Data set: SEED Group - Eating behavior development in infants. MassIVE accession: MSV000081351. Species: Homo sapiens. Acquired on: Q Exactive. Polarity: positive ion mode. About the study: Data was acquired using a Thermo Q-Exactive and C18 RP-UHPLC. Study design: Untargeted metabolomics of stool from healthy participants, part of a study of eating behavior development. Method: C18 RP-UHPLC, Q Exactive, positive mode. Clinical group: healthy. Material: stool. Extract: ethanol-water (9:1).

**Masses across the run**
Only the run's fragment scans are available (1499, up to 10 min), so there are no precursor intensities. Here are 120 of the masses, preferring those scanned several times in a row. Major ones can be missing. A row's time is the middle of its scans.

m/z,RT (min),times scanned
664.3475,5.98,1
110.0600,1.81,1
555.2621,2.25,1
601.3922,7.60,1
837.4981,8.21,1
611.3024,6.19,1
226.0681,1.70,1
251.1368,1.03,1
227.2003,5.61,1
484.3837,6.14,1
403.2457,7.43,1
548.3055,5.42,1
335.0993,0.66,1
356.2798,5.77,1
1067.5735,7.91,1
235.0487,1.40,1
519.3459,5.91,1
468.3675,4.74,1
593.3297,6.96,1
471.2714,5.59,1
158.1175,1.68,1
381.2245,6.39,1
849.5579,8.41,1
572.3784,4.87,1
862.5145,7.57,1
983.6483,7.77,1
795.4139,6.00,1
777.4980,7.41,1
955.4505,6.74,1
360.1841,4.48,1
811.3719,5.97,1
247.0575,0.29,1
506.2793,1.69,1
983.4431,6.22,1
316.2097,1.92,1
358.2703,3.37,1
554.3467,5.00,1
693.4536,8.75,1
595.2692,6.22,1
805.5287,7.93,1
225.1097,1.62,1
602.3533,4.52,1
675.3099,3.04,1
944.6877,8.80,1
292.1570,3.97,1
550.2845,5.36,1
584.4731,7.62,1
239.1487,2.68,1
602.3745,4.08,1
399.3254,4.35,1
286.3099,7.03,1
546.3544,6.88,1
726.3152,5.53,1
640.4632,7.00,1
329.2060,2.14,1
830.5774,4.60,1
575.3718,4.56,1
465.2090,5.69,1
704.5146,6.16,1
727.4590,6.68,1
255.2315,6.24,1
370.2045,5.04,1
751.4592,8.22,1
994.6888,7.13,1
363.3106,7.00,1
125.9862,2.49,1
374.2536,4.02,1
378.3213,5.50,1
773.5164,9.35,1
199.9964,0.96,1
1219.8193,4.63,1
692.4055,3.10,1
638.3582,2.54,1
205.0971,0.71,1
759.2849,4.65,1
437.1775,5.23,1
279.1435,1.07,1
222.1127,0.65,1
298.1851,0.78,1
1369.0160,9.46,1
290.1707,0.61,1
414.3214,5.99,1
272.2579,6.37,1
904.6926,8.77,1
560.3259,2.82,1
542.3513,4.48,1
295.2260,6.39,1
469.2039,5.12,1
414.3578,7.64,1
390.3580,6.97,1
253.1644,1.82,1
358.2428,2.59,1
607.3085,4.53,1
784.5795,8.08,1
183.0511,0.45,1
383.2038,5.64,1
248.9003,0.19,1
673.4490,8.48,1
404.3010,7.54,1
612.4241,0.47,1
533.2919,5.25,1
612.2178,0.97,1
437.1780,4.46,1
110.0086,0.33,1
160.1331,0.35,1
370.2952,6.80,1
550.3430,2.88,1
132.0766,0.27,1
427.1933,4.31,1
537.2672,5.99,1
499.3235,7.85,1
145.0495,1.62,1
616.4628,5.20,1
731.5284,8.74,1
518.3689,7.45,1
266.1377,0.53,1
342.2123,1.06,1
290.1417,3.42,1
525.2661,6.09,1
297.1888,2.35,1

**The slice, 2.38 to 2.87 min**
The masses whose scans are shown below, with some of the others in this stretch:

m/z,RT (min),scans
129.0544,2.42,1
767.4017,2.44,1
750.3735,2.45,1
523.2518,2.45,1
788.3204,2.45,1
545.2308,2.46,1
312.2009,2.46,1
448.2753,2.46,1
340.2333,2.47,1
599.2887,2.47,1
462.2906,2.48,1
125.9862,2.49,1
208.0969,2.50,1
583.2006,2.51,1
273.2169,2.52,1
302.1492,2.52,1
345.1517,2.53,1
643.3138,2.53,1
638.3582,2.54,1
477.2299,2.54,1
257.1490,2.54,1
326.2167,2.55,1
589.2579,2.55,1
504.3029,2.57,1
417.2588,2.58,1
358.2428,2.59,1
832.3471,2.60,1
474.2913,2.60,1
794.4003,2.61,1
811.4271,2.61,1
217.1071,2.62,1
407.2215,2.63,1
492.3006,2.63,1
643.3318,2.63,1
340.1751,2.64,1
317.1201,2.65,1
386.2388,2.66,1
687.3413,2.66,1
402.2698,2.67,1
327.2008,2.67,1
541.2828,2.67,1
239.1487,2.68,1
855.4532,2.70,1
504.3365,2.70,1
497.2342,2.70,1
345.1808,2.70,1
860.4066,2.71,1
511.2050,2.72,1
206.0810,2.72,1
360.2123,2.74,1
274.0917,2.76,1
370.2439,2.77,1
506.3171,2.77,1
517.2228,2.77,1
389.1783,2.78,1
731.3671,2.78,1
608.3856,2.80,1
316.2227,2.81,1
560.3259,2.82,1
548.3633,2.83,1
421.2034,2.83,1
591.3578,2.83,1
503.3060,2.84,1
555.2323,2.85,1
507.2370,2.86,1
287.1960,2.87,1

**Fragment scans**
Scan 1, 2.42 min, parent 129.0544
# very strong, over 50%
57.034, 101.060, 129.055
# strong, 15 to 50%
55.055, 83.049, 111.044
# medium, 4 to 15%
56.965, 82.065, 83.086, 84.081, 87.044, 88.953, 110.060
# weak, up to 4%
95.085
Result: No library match. Formula: undetermined. Precursor loses H2O to 111.044, CO to 101.060, CH2O2 to 83.049, C2H2O3 to 55.055. Small ions: 111.044 C6H7O2+, 101.060 C5H9O2+, 87.044 C4H7O2+, 83.049 C5H7O+, 57.034 C3H5O+, 55.055 C4H7+.

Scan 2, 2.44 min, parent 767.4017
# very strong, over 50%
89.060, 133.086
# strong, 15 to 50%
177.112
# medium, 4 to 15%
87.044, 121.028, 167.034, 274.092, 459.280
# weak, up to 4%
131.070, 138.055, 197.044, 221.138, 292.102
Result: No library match. Formula: undetermined. Small ions: 89.060 C4H9O2+, 87.044 C4H7O2+. Possible markers: 89.060 (polyethylene glycol unit).

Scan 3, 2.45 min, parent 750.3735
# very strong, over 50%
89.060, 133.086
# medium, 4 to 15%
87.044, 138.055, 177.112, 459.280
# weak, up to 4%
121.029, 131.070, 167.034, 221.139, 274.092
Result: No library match. Tentative formulas, best first: C31H60NO19+, score 0.32. Small ions: 89.060 C4H9O2+, 87.044 C4H7O2+. Possible markers: 89.060 (polyethylene glycol unit).

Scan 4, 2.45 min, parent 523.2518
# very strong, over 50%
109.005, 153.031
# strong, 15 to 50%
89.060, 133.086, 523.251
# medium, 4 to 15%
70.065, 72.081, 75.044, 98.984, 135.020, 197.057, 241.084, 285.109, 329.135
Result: Ion formula probably C20H44O13P+.
Ranked candidates for C20H43O13P [M+H]+: O=P(O)(O)CCOCCOCCOCCOCCOCCOCCOCCOCCOCCO (in silico) (0.22); something else (0.78)
Assigned peaks: 523.251 precursor; 329.135 C12H26O8P+; 285.109 C10H22O7P+; 241.084 C8H18O6P+; 197.057 C6H14O5P+; 153.031 C4H10O4P+; 135.020 C4H8O3P+; 109.005 C2H6O3P+; 98.984 H4O4P+; 89.060 C4H9O2+; 75.044 C3H7O2+

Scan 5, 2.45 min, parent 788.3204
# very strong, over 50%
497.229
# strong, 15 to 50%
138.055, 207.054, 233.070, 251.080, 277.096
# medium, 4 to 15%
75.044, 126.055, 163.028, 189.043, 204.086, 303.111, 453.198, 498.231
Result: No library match. Formula: undetermined. Small ions: 138.055 C7H8NO2+, 126.055 C6H8NO2+, 75.044 C3H7O2+.

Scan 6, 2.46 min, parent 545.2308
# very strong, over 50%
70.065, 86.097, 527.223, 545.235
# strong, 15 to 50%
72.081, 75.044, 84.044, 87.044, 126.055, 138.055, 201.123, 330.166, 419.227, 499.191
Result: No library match. Tentative formulas, best first: C28H37N2O7S+, score 0.36; C22H38N2NaO12+, score 0.13. Precursor loses C2H6O to 499.191. Small ions: 138.055 C7H8NO2+, 126.055 C6H8NO2+, 87.044 C4H7O2+, 86.097 C5H12N+, 84.044 C4H6NO+, 75.044 C3H7O2+, 72.081 C4H10N+, 70.065 C4H8N+. Possible markers: 86.097 (leucine or isoleucine immonium), 84.044 (glutamate or glutamine fragment), 70.065 (proline immonium).

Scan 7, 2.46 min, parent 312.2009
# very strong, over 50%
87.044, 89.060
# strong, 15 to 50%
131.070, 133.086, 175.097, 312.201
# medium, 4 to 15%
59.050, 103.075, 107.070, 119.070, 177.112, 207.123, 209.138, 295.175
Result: C13H30NO7+; most likely C13H26O7 as [M+NH4]+. No structure assigned.
Ranked candidates for C13H26O7 [M+NH4]+: COCCOCCOCCOCCOCCC(=O)OC (0.29); OCCOCCOCCOCCOCCOCC1CO1 (0.04); COCCOCCOCCOCCOCCOCC=O (0.04); something else (0.63)
Assigned peaks: 312.201 precursor; 295.175 C13H27O7+; 209.138 C9H21O5+; 207.123 C9H19O5+; 177.112 C8H17O4+; 131.070 C6H11O3+; 119.070 C5H11O3+; 107.070 C4H11O3+; 103.075 C5H11O2+; 89.060 C4H9O2+; 87.044 C4H7O2+; 59.050 C3H7O+

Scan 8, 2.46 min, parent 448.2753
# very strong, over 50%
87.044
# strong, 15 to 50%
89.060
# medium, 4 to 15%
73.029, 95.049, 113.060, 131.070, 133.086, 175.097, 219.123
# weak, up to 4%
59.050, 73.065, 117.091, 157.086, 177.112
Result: Ion formula probably C18H42NO11+.
Assigned peaks: 219.123 C10H19O5+; 175.097 C8H15O4+; 131.070 C6H11O3+; 113.060 C6H9O2+; 95.049 C6H7O+; 89.060 C4H9O2+; 87.044 C4H7O2+; 73.029 C3H5O2+

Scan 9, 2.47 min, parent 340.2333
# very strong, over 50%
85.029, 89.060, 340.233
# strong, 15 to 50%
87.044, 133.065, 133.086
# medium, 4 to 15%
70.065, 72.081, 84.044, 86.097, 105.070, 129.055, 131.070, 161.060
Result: Ion formula probably C15H34NO7+. Another ion of the same compound would help confirm this.
Assigned peaks: 340.233 precursor; 161.060 C10H9O2+; 133.065 C9H9O+; 131.070 C6H11O3+; 129.055 C6H9O3+; 105.070 C8H9+; 89.060 C4H9O2+; 87.044 C4H7O2+; 86.097 C5H12N+; 85.029 C4H5O2+; 84.044 C4H6NO+; 72.081 C4H10N+; 70.065 C4H8N+

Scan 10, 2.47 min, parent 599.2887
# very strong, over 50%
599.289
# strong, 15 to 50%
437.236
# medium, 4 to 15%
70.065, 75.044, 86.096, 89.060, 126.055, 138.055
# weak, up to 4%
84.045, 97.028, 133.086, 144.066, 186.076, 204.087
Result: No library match. Formula: undetermined. Precursor loses C6H10O5 to 437.236. Small ions: 144.066 C6H10NO3+, 138.055 C7H8NO2+, 126.055 C6H8NO2+, 97.028 C5H5O2+, 89.060 C4H9O2+, 86.096 C5H12N+, 84.045 C4H6NO+, 75.044 C3H7O2+, 70.065 C4H8N+. Possible markers: 86.096 (leucine or isoleucine immonium), 70.065 (proline immonium).

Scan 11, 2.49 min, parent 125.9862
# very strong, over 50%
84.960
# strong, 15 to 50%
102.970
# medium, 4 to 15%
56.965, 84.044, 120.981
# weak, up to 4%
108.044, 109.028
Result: Probably not a sample metabolite as such: calcium adduct ion, CaC3H4NO2+.

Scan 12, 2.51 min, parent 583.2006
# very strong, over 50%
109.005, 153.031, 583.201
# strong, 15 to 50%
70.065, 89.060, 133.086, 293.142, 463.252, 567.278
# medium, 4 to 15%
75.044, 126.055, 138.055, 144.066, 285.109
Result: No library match. Formula: undetermined. Small ions: 144.066 C6H10NO3+, 138.055 C7H8NO2+, 126.055 C6H8NO2+, 89.060 C4H9O2+, 75.044 C3H7O2+, 70.065 C4H8N+. Possible markers: 89.060 (polyethylene glycol unit), 70.065 (proline immonium).

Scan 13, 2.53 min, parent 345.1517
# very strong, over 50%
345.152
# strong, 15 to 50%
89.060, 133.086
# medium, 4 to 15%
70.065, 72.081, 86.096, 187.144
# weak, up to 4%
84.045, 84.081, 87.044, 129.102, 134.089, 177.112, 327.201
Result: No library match. Tentative formulas, best first: C12H21N6O6+, score 0.14. Small ions: 129.102 C6H13N2O+, 89.060 C4H9O2+, 87.044 C4H7O2+, 86.096 C5H12N+, 84.081 C5H10N+, 84.045 C4H6NO+, 72.081 C4H10N+, 70.065 C4H8N+. Possible markers: 89.060 (polyethylene glycol unit), 86.096 (leucine or isoleucine immonium), 70.065 (proline immonium).

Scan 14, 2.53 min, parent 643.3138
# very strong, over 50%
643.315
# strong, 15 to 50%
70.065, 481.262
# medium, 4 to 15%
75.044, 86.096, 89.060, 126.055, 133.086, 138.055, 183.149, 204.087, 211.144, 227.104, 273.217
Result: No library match. Formula: undetermined. Precursor loses C6H10O5 to 481.262. Small ions: 138.055 C7H8NO2+, 126.055 C6H8NO2+, 89.060 C4H9O2+, 86.096 C5H12N+, 75.044 C3H7O2+, 70.065 C4H8N+. Possible markers: 89.060 (polyethylene glycol unit), 86.096 (leucine or isoleucine immonium), 70.065 (proline immonium).

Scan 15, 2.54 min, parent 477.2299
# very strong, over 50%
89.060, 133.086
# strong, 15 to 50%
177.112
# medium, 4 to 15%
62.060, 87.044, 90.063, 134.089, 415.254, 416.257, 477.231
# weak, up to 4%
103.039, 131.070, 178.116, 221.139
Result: Ion formula probably C21H34N4NaO7+. Another ion of the same compound would help confirm this.
Assigned peaks: 477.231 precursor; 177.112 C8H17O4+; 89.060 C4H9O2+; 87.044 C4H7O2+; 62.060 C2H8NO+

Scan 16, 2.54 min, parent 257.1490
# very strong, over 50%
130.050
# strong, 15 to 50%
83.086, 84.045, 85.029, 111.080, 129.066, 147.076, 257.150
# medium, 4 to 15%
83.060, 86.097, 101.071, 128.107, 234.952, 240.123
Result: C12H21N2O4+; most likely C12H20N2O4 as [M+H]+. No structure assigned. Likely class: Carboxylic acids and derivatives.
Ranked candidates for C12H20N2O4 [M+H]+: N(2)-[(2E)-3-methylhex-2-enoyl]-glutamine, CCCC(C)=CC(=O)NC(CCC(N)=O)C(=O)O (0.17); 5-amino-2-(hept-2-enoylamino)-5-oxopentanoic acid, CCCCC=CC(=O)NC(CCC(N)=O)C(=O)O (in silico) (0.06); something else (0.77)
Assigned peaks: 257.150 precursor; 240.123 C12H18NO4+; 147.076 C5H11N2O3+; 130.050 C5H8NO3+; 129.066 C5H9N2O2+; 128.107 C7H14NO+; 111.080 C7H11O+; 101.071 C4H9N2O+; 86.097 C5H12N+; 85.029 C4H5O2+; 84.045 C4H6NO+; 83.086 C6H11+; 83.060 C4H7N2+

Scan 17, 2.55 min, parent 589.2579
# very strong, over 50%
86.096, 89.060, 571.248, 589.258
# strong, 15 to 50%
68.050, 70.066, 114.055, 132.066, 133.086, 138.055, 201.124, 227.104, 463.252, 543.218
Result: Ion formula probably C29H38N3O10+. The selected precursor is its M+1 isotope peak.

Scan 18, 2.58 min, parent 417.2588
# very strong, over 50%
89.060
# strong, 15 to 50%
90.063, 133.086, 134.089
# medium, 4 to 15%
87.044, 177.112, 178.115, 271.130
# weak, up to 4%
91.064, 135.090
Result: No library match. Tentative formulas, best first: C20H37N2O7+, score 0.40. Small ions: 89.060 C4H9O2+, 87.044 C4H7O2+. Possible markers: 89.060 (polyethylene glycol unit).

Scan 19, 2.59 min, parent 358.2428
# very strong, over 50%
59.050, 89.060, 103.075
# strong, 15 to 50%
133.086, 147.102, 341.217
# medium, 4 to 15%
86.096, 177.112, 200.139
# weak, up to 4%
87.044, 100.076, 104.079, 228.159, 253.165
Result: Likely COCCOCCOCCOCCOCCOCCOCCO (C15H32O8, [M+NH4]+).
Ranked candidates for C15H32O8 [M+NH4]+: COCCOCCOCCOCCOCCOCCOCCO (0.74); something else (0.26)
Assigned peaks: 341.217 C15H33O8+; 177.112 C8H17O4+; 147.102 C7H15O3+; 103.075 C5H11O2+; 89.060 C4H9O2+; 59.050 C3H7O+

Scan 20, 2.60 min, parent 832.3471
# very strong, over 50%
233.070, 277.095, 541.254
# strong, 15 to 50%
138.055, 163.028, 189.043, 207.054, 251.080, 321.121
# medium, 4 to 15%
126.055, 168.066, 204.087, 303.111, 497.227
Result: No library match. Formula: undetermined. Small ions: 168.066 C8H10NO3+, 138.055 C7H8NO2+, 126.055 C6H8NO2+.

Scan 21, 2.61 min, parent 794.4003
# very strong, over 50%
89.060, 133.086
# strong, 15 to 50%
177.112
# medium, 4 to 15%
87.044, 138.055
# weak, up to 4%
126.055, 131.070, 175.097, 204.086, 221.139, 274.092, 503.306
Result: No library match. Formula: undetermined. Small ions: 89.060 C4H9O2+, 87.044 C4H7O2+. Possible markers: 89.060 (polyethylene glycol unit).

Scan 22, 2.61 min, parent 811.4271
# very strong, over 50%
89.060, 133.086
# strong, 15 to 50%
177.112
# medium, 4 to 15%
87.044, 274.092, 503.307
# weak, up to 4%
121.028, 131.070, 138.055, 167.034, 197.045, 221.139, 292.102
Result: Ion formula probably C46H59N4O9+.
Assigned peaks: 274.092 C11H16NO7+; 87.044 C4H7O2+

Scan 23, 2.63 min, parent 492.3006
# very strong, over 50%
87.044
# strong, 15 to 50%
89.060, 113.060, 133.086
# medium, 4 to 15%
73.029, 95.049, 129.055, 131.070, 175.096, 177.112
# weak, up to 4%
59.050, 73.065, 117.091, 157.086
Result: Tentatively OCCOCCOCCOCCOCCOOCCOCCOCCOCCOCCO or a related isomer (C20H42O12, [M+NH4]+). Likely class: Organooxygen compounds.
Ranked candidates for C20H42O12 [M+NH4]+: OCCOCCOCCOCCOCCOOCCOCCOCCOCCOCCO (0.20); something else (0.80)
Assigned peaks: 177.112 C8H17O4+; 175.096 C8H15O4+; 131.070 C6H11O3+; 129.055 C6H9O3+; 113.060 C6H9O2+; 95.049 C6H7O+; 89.060 C4H9O2+; 87.044 C4H7O2+; 73.029 C3H5O2+

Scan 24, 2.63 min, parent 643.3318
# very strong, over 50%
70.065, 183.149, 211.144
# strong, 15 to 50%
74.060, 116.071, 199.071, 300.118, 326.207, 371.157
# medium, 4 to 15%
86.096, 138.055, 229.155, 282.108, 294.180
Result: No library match. Formula: undetermined. Small ions: 138.055 C7H8NO2+, 116.071 C5H10NO2+, 86.096 C5H12N+, 74.060 C3H8NO+, 70.065 C4H8N+. Possible markers: 70.065 (proline immonium).

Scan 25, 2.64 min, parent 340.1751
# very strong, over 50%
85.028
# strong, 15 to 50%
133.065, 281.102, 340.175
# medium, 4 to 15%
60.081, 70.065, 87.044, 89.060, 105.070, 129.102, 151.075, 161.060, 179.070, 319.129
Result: Tentatively the lipid CAR 10:4;O2 (C17H25NO6, [M+H]+).
Assigned peaks: 340.175 precursor; 281.102 C14H17O6+; 179.070 C10H11O3+; 161.060 C10H9O2+; 151.075 C9H11O2+; 133.065 C9H9O+; 105.070 C8H9+; 89.060 C4H9O2+; 87.044 C4H7O2+; 85.028 C4H5O2+; 70.065 C4H8N+; 60.081 C3H10N+

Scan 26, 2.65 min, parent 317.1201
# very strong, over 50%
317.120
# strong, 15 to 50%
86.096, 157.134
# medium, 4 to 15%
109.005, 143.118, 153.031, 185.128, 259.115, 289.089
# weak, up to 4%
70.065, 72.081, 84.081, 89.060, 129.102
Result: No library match. Formula: undetermined. Precursor loses C2H4 to 289.089. Small ions: 143.118 C7H15N2O+, 129.102 C6H13N2O+, 89.060 C4H9O2+, 86.096 C5H12N+, 84.081 C5H10N+, 72.081 C4H10N+, 70.065 C4H8N+. Possible markers: 86.096 (leucine or isoleucine immonium).

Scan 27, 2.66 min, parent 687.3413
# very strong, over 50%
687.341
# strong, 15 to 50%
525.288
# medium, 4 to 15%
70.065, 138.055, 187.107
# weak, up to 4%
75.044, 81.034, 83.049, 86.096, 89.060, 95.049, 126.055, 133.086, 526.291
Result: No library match. Formula: undetermined. Precursor loses C6H10O5 to 525.288. Small ions: 138.055 C7H8NO2+, 126.055 C6H8NO2+, 95.049 C6H7O+, 89.060 C4H9O2+, 86.096 C5H12N+, 83.049 C5H7O+, 81.034 C5H5O+, 75.044 C3H7O2+, 70.065 C4H8N+. Possible markers: 70.065 (proline immonium).

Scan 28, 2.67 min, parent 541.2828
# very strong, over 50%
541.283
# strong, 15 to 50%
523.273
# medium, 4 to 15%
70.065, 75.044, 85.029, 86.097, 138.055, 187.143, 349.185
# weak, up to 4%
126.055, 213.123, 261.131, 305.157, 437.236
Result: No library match. Formula: undetermined. Precursor loses H2O to 523.273. Small ions: 86.097 C5H12N+, 85.029 C4H5O2+, 75.044 C3H7O2+, 70.065 C4H8N+. Possible markers: 86.097 (leucine or isoleucine immonium), 70.065 (proline immonium).

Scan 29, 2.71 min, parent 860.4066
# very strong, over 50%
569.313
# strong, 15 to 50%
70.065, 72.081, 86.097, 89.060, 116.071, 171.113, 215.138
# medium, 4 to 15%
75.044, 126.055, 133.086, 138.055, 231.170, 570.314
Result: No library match. Formula: undetermined. Small ions: 171.113 C8H15N2O2+, 126.055 C6H8NO2+, 116.071 C5H10NO2+, 89.060 C4H9O2+, 86.097 C5H12N+, 75.044 C3H7O2+, 72.081 C4H10N+, 70.065 C4H8N+. Possible markers: 89.060 (polyethylene glycol unit), 86.097 (leucine or isoleucine immonium), 70.065 (proline immonium).

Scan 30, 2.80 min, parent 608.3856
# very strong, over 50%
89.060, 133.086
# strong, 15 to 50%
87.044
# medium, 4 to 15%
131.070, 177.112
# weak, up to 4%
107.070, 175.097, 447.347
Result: Tentative: HO-PEG13-OH (C26H54O14, [M+NH4]+), O(CCOCCOCCOCCOCCOCCO)CCOCCOCCOCCOCCOCCOCCO, or a close isomer.
Assigned peaks: 177.112 C8H17O4+; 89.060 C4H9O2+; 87.044 C4H7O2+

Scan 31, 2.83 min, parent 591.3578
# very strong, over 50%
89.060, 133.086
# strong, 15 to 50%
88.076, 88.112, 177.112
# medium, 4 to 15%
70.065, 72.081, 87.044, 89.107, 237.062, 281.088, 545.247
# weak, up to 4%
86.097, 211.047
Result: Appears at about the same time as scan 30, and the two masses fit one molecule, C26H54O14, as [M+NH4]+ there and [M+H]+ here. That would make the ion C26H55O14+.
Assigned peaks: 177.112 C8H17O4+; 89.060 C4H9O2+; 87.044 C4H7O2+

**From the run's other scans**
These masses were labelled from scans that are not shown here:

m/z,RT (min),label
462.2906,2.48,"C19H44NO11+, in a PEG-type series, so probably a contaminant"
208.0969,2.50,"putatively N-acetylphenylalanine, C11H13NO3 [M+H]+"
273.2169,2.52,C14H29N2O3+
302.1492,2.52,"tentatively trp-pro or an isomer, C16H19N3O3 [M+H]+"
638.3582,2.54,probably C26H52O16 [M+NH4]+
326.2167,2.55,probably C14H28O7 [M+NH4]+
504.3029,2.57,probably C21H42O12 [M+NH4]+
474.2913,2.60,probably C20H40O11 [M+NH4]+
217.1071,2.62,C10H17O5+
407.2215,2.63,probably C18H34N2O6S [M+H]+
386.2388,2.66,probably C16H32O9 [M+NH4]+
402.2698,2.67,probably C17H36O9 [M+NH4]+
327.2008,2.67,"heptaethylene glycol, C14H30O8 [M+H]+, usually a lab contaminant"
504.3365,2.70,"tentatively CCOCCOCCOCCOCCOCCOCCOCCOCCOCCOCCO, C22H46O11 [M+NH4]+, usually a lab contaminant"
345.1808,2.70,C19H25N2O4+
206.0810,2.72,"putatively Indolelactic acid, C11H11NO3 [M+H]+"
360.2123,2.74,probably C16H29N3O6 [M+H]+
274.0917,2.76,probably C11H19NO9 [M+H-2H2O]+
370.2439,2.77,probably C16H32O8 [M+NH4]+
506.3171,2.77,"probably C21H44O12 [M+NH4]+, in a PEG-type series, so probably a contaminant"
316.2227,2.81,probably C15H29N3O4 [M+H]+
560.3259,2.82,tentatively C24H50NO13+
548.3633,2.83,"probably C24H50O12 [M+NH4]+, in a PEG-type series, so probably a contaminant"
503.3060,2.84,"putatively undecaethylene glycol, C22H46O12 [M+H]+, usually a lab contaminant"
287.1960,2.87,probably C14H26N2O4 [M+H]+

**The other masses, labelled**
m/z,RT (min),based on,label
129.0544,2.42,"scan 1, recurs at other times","unassigned (perhaps background, or a peak's tail)"
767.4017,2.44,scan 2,unassigned
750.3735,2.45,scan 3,unassigned
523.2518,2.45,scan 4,tentatively C20H44O13P+
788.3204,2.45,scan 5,unassigned
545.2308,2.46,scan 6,unassigned
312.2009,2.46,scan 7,probably C13H26O7 [M+NH4]+
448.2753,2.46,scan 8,tentatively C18H42NO11+
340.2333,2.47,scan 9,tentatively C15H34NO7+
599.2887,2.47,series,"probably an ethoxylated polymer, one of a series 44.026 Da apart in neutral mass"
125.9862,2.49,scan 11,probably a calcium adduct ion
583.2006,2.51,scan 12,unassigned
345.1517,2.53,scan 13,unassigned
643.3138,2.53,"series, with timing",probably [M+Na]+ of the molecule that gives 638.3582 (C26H52O16)
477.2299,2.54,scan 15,tentatively C21H34N4NaO7+
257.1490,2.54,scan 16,probably C12H20N2O4 [M+H]+
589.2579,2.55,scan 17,perhaps an isotope peak of C29H38N3O10+
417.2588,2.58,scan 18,unassigned
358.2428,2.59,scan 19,"likely COCCOCCOCCOCCOCCOCCOCCO, C15H32O8 [M+NH4]+, usually a lab contaminant"
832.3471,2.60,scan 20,unassigned
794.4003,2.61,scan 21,unassigned
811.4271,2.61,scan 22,tentatively C46H59N4O9+
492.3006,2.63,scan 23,"tentatively OCCOCCOCCOCCOCCOOCCOCCOCCOCCOCCO or an isomer, C20H42O12 [M+NH4]+, usually a lab contaminant"
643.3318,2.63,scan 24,unassigned
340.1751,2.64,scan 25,"tentatively CAR 10:4;O2, C17H25NO6 [M+H]+"
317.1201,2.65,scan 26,unassigned
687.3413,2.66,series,"probably an ethoxylated polymer, one of a series 44.026 Da apart in neutral mass"
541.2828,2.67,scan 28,unassigned
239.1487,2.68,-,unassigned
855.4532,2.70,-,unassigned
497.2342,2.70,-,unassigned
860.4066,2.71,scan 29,unassigned
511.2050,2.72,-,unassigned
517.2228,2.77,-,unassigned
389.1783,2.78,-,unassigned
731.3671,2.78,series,"probably an ethoxylated polymer, one of a series 44.026 Da apart in neutral mass"
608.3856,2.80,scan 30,"tentatively HO-PEG13-OH or an isomer, C26H54O14 [M+NH4]+, usually a lab contaminant"
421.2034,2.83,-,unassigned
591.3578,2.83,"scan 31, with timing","probably [M+H]+ of the molecule that gives 608.3856 (tentatively HO-PEG13-OH or an isomer), usually a lab contaminant"
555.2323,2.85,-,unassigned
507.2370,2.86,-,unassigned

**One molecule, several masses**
- At 2.54 min, 2 masses probably come from one molecule, C26H52O16: 638.3582 [M+NH4]+ and 643.3138 [M+Na]+.
- At 2.80 min, 2 masses probably come from one molecule, tentatively HO-PEG13-OH or an isomer (C26H54O14), usually a lab contaminant: 608.3856 [M+NH4]+ and 591.3578 [M+H]+.